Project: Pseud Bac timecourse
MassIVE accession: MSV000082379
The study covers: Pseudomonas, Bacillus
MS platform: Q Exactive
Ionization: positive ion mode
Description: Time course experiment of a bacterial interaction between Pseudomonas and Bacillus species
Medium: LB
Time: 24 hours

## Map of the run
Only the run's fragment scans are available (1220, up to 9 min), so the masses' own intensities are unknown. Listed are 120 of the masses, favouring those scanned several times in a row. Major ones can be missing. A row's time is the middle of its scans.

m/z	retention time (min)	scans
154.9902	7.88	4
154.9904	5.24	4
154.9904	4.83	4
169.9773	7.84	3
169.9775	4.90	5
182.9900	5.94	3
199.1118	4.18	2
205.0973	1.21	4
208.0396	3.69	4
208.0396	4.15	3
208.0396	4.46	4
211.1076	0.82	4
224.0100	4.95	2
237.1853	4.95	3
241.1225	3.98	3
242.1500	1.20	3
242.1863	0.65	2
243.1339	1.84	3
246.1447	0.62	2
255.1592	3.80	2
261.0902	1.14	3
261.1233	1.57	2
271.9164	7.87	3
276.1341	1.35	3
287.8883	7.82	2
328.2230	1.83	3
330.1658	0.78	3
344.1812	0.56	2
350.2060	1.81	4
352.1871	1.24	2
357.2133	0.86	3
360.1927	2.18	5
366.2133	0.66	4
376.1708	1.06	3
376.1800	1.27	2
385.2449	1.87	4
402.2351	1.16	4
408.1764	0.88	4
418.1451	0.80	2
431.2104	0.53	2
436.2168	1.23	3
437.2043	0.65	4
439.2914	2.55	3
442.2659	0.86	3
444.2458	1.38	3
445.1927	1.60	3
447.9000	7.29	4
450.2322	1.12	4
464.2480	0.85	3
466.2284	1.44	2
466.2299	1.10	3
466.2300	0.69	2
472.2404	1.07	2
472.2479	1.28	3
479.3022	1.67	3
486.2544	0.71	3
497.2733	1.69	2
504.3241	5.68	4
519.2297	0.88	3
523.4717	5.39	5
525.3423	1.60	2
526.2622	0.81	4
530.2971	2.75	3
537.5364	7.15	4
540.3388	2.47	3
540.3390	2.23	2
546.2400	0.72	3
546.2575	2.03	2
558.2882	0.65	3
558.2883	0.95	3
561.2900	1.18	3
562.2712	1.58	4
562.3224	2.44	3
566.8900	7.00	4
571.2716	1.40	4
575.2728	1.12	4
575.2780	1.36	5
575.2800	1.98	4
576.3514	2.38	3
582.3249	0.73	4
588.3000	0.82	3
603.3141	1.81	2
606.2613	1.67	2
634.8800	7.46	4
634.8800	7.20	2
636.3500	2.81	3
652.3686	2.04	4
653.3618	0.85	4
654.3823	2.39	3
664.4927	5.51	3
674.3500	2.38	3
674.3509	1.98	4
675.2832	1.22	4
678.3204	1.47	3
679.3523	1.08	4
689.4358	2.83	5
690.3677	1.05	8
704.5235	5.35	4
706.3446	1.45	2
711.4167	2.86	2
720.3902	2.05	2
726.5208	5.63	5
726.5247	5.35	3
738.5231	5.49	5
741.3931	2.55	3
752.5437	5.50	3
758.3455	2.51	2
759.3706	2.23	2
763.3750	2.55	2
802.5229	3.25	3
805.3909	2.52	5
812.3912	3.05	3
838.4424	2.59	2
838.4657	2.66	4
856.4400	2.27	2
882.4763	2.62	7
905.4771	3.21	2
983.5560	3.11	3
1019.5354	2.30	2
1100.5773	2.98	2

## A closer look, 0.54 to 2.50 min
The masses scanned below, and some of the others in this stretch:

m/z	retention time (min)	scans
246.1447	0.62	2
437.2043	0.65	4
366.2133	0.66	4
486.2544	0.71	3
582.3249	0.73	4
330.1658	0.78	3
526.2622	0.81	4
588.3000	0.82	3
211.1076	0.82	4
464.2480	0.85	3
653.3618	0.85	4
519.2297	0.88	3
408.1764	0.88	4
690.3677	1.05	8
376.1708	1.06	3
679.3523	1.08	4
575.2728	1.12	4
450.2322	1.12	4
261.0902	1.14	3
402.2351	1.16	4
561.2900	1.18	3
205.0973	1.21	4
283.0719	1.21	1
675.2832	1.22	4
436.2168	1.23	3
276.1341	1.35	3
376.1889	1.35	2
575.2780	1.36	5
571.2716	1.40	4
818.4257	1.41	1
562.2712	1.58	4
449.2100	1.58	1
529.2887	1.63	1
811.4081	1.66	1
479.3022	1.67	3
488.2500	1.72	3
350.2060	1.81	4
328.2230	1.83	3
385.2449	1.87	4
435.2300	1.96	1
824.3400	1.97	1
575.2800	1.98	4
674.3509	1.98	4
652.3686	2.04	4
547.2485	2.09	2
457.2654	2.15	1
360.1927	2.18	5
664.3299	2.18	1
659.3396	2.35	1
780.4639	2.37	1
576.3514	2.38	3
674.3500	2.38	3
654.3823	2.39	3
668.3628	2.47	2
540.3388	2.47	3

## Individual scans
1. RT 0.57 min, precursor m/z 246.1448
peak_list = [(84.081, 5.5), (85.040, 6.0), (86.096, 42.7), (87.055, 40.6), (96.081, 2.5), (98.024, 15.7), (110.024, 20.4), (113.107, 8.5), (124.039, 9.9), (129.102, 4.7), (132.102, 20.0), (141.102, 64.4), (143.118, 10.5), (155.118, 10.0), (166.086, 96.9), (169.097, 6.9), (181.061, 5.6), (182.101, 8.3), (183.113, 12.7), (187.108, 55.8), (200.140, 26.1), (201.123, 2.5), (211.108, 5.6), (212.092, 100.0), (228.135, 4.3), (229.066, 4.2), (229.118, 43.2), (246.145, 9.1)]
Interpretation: Likely formula C10H19N3O4 ([M+H]+, ion C10H20N3O4+).
Chance of each structure for C10H19N3O4 [M+H]+:
  Asparaginyl-Isoleucine, CCC(C)C(NC(=O)C(N)CC(N)=O)C(=O)O (0.18)
  Asn-Leu, CC(C)CC(NC(=O)C(N)CC(N)=O)C(=O)O (0.04)
  other (0.78)

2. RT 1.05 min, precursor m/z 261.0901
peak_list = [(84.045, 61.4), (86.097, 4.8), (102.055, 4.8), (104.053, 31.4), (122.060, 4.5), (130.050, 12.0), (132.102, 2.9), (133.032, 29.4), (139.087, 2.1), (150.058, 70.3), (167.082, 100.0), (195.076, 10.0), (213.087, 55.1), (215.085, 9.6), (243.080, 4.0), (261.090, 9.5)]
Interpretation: [M+H]+, C10H16N2O4S, CSCCC(NC(=O)C1CCC(=O)N1)C(=O)O, PyroGlu-Met [level 2]

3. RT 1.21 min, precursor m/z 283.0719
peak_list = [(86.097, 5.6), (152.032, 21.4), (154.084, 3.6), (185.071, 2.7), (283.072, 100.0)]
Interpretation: Comes out with scan 2, and the two masses fit one molecule, C10H16N2O4S, as [M+H]+ there and [M+Na]+ here. [M+Na]+ of C10H16N2O4S; a weak lead is PyroGlu-Met, CSCCC(NC(=O)C1CCC(=O)N1)C(=O)O or something close to it.

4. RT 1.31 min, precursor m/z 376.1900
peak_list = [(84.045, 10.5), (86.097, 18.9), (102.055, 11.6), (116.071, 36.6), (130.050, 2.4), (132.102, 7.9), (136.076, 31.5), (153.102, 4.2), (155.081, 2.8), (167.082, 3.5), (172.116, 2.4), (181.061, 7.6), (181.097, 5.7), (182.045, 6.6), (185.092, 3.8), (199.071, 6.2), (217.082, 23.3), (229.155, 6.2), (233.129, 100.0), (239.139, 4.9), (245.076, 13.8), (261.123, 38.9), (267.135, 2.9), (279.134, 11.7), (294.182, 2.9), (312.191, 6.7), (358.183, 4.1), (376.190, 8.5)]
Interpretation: Likely formula C16H29N3O5S ([M+H]+, ion C16H30N3O5S+). A better scan would help confirm this.

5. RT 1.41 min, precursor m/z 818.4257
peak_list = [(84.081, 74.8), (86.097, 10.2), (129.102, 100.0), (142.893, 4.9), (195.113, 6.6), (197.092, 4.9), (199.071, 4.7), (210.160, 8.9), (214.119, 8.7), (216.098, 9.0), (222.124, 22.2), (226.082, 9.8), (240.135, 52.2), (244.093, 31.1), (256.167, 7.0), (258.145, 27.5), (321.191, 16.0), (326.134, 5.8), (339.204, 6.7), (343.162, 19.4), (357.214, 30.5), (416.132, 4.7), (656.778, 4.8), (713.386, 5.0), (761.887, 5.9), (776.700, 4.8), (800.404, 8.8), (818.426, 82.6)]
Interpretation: Best ion formula, uncertain: C34H60N9O14+. This ion alone may not settle the call.

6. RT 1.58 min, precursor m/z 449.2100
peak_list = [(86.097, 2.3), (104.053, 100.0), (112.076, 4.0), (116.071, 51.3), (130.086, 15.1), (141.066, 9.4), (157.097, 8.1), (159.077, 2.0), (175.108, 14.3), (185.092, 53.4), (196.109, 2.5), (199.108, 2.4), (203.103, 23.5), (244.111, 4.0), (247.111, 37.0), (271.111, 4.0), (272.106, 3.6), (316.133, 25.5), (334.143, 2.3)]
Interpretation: Candidate ion formulas, none certain: C23H33N2O5S+, score 0.35. Fragments with one fitting formula: 157.097 C7H13N2O2+, 141.066 C6H9N2O2+, 130.086 C6H12NO2+, 116.071 C5H10NO2+.

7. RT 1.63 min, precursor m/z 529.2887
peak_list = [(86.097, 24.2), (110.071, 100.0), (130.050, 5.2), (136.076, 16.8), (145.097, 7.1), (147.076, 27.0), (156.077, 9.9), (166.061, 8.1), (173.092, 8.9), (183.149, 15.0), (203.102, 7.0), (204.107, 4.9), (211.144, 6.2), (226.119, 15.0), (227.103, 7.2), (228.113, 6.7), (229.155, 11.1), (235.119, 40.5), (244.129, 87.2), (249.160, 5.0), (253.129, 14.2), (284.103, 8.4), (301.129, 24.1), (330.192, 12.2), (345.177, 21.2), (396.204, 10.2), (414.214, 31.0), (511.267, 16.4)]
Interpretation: Fragments with one fitting formula: 173.092 C7H13N2O3+, 147.076 C5H11N2O3+, 136.076 C8H10NO+, 110.071 C5H8N3+, 86.097 C5H12N+. Often a marker: 136.076 (tyrosine immonium), 110.071 (histidine immonium), 86.097 (leucine or isoleucine immonium); isomers are possible.

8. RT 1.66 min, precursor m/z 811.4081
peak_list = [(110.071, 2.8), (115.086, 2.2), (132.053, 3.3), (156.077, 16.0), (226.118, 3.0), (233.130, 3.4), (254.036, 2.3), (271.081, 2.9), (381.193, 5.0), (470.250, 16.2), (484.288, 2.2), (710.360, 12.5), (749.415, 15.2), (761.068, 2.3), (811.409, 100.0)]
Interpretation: Fragments with one fitting formula: 115.086 C5H11N2O+, 110.071 C5H8N3+. Often a marker: 110.071 (histidine immonium); isomers are possible.

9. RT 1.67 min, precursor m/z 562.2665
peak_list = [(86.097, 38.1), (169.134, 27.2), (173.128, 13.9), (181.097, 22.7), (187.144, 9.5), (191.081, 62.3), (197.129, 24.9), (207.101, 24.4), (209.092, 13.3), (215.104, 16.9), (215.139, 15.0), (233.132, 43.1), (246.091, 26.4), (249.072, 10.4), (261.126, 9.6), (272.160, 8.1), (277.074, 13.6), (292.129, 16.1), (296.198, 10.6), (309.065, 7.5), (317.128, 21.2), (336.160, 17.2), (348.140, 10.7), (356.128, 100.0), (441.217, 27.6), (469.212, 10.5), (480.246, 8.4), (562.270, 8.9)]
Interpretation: Fragments with one fitting formula: 169.134 C9H17N2O+, 86.097 C5H12N+. Often a marker: 86.097 (leucine or isoleucine immonium); isomers are possible.

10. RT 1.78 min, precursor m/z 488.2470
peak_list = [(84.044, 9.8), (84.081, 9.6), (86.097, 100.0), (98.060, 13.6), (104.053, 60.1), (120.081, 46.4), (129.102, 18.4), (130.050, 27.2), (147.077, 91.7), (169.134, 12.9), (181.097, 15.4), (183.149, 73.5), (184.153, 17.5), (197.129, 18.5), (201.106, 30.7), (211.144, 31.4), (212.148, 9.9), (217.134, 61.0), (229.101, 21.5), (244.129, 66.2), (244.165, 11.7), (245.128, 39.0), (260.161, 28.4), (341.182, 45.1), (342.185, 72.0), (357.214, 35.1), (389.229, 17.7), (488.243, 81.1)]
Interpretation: Fragments with one fitting formula: 147.077 C5H11N2O3+, 130.050 C5H8NO3+, 129.102 C6H13N2O+, 120.081 C8H10N+, 86.097 C5H12N+. Often a marker: 120.081 (phenylalanine immonium), 86.097 (leucine or isoleucine immonium); isomers are possible.

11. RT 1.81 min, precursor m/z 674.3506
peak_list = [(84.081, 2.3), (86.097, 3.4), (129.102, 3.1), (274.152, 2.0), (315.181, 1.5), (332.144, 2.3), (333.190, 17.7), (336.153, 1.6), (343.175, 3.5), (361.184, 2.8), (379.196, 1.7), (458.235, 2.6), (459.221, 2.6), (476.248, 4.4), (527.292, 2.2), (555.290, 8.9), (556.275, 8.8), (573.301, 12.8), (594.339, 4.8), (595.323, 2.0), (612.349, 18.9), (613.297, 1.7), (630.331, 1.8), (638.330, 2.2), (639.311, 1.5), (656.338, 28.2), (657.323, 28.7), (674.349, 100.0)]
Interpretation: Best ion formula, uncertain: C30H49N7NaO9+.

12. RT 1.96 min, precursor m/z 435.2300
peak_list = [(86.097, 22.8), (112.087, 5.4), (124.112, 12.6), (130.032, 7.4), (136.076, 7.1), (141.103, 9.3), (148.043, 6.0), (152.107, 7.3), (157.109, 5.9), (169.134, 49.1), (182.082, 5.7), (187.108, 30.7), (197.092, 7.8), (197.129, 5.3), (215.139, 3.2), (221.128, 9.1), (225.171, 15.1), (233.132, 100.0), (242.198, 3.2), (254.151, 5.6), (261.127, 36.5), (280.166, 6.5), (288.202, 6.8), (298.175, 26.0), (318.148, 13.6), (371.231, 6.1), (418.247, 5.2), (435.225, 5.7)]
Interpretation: Likely formula C18H34N4O6S ([M+H]+, ion C18H35N4O6S+).

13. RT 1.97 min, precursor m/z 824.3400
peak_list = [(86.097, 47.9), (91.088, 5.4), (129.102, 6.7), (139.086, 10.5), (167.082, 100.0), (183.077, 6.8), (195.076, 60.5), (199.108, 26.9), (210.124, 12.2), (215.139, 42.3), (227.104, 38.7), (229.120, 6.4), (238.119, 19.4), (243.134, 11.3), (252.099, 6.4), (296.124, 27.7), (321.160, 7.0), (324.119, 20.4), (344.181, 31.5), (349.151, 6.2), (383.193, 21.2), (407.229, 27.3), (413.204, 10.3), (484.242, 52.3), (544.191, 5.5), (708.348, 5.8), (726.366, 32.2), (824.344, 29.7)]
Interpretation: Losses from the precursor: H3PO4 to 726.366. Fragments with one fitting formula: 167.082 C8H11N2O2+, 86.097 C5H12N+. Often a marker: 86.097 (leucine or isoleucine immonium); isomers are possible.

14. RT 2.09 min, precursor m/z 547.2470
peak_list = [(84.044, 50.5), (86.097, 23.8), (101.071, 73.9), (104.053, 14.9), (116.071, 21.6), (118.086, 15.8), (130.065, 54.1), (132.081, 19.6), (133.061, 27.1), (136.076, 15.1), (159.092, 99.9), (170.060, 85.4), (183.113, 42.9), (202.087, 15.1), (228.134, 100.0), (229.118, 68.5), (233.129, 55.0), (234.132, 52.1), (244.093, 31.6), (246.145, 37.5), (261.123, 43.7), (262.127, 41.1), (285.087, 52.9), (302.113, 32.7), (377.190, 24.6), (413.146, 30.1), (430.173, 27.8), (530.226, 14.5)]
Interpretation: Best ion formula, uncertain: C23H36N6NaO8+. A better scan would help confirm this.

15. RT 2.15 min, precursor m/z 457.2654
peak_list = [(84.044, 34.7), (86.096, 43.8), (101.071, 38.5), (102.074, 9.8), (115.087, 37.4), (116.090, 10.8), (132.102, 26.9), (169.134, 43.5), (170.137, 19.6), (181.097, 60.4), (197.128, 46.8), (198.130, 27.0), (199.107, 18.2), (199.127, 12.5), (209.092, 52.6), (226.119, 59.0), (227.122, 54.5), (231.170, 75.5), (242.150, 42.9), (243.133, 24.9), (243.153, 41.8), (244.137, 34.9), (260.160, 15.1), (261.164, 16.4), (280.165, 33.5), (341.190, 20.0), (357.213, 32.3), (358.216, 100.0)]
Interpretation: Likely formula C21H36N4O7 ([M+H]+, ion C21H37N4O7+).

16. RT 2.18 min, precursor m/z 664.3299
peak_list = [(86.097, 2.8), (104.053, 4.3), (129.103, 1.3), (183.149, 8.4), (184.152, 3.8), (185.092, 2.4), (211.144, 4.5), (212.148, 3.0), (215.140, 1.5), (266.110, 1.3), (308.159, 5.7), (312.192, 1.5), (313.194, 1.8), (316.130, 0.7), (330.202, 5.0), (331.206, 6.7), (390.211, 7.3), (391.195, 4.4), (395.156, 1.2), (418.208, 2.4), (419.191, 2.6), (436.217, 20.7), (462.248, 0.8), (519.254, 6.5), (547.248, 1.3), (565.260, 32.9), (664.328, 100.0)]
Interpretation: Likely formula C28H47N7O10 ([M+Na]+, ion C28H47N7NaO10+). A better scan would help confirm this.

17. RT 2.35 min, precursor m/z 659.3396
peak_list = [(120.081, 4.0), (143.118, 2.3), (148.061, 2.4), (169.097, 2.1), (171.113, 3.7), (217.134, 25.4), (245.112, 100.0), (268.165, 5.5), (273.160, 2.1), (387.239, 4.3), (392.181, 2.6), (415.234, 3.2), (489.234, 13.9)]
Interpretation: Likely CC(NC(=O)C(N)C(C)C)C(=O)N1CCCC1C(=O)NC(Cc1ccccc1)C(=O)N1CCCC1C(=O)NC(CCC(=O)O)C(=O)O or a close isomer (C32H46N6O9, [M+H]+).

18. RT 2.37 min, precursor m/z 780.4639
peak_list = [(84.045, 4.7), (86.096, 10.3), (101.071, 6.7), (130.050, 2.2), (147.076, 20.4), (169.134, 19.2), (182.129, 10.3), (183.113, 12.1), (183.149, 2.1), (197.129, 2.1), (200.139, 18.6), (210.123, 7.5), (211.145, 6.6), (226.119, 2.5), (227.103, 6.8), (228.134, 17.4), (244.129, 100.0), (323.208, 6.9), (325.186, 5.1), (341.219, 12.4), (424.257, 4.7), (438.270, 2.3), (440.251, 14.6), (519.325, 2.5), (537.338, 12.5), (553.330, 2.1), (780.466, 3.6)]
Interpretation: Fragments with one fitting formula: 147.076 C5H11N2O3+, 101.071 C4H9N2O+, 86.096 C5H12N+.

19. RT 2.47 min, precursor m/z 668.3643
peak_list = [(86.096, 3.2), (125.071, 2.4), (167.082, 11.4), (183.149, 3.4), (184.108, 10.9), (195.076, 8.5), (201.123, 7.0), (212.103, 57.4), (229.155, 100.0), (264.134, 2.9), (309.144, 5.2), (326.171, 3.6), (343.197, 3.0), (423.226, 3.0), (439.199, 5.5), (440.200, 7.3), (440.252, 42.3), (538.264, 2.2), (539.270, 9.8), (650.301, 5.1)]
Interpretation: Likely formula C30H49N7O10 ([M+H]+, ion C30H50N7O10+). Likely class: Peptidomimetics. A better scan would help confirm this.

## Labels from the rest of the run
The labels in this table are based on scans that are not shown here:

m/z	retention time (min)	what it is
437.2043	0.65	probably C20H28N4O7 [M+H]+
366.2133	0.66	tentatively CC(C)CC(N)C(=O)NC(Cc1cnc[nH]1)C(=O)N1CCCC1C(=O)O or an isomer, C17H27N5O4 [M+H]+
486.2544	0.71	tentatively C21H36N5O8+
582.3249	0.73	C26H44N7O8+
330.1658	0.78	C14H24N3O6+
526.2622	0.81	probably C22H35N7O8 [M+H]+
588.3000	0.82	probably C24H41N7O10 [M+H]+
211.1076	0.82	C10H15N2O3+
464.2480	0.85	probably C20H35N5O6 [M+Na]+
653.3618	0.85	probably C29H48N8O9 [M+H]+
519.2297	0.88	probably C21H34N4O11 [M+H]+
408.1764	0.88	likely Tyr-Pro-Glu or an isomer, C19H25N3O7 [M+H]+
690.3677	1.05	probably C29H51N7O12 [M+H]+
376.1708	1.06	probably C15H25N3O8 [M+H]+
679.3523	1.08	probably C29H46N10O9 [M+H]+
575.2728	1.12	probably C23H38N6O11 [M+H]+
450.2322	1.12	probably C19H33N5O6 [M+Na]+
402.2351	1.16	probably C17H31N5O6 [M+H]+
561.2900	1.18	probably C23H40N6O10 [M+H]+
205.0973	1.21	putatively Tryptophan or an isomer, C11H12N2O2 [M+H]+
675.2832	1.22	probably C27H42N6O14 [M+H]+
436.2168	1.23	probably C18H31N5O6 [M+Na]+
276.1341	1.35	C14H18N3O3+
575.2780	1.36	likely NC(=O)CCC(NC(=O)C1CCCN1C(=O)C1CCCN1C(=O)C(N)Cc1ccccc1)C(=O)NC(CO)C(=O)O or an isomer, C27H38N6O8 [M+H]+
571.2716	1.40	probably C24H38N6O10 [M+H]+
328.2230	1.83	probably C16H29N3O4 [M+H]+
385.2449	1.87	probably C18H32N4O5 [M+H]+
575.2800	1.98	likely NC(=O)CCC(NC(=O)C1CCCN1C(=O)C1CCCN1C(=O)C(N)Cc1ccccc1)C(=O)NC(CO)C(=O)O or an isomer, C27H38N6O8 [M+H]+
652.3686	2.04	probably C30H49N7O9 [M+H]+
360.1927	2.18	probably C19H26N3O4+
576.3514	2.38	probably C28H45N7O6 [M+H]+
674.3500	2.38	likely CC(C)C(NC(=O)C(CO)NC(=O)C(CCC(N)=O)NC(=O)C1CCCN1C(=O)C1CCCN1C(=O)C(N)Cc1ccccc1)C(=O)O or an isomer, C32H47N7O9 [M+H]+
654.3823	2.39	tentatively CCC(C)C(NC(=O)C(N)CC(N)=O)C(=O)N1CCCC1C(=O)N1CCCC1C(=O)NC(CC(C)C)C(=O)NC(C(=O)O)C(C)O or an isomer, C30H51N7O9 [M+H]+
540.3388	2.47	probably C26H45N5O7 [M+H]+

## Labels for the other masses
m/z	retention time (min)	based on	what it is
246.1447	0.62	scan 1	probably C10H19N3O4 [M+H]+
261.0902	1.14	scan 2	putatively PyroGlu-Met, C10H16N2O4S [M+H]+
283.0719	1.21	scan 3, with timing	probably [M+Na]+ of the molecule that gives 261.0902 (putatively PyroGlu-Met)
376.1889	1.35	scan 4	probably C16H29N3O5S [M+H]+
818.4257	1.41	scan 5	tentatively C34H60N9O14+
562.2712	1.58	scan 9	not assigned
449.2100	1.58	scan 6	not assigned
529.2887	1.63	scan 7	not assigned
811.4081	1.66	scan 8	not assigned
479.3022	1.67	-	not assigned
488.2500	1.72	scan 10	not assigned
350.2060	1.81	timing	probably [M+Na]+ of the molecule that gives 328.2230 (C16H29N3O4)
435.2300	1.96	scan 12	probably C18H34N4O6S [M+H]+
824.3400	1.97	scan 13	not assigned
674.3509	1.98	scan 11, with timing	probably [M+Na]+ of the molecule that gives 652.3686 (C30H49N7O9)
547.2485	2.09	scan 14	tentatively C23H36N6NaO8+
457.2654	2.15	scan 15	probably C21H36N4O7 [M+H]+
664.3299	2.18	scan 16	probably C28H47N7O10 [M+Na]+
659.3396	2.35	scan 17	likely CC(NC(=O)C(N)C(C)C)C(=O)N1CCCC1C(=O)NC(Cc1ccccc1)C(=O)N1CCCC1C(=O)NC(CCC(=O)O)C(=O)O or an isomer, C32H46N6O9 [M+H]+
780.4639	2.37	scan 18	not assigned
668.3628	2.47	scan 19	probably C30H49N7O10 [M+H]+

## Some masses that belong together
- At 1.14 min, 2 masses probably come from one molecule, putatively PyroGlu-Met (C10H16N2O4S): 261.0902 [M+H]+ and 283.0719 [M+Na]+.
- At 1.83 min, 2 masses probably come from one molecule, C16H29N3O4: 328.2230 [M+H]+ and 350.2060 [M+Na]+.
- At 2.04 min, 2 masses probably come from one molecule, C30H49N7O9: 652.3686 [M+H]+ and 674.3509 [M+Na]+.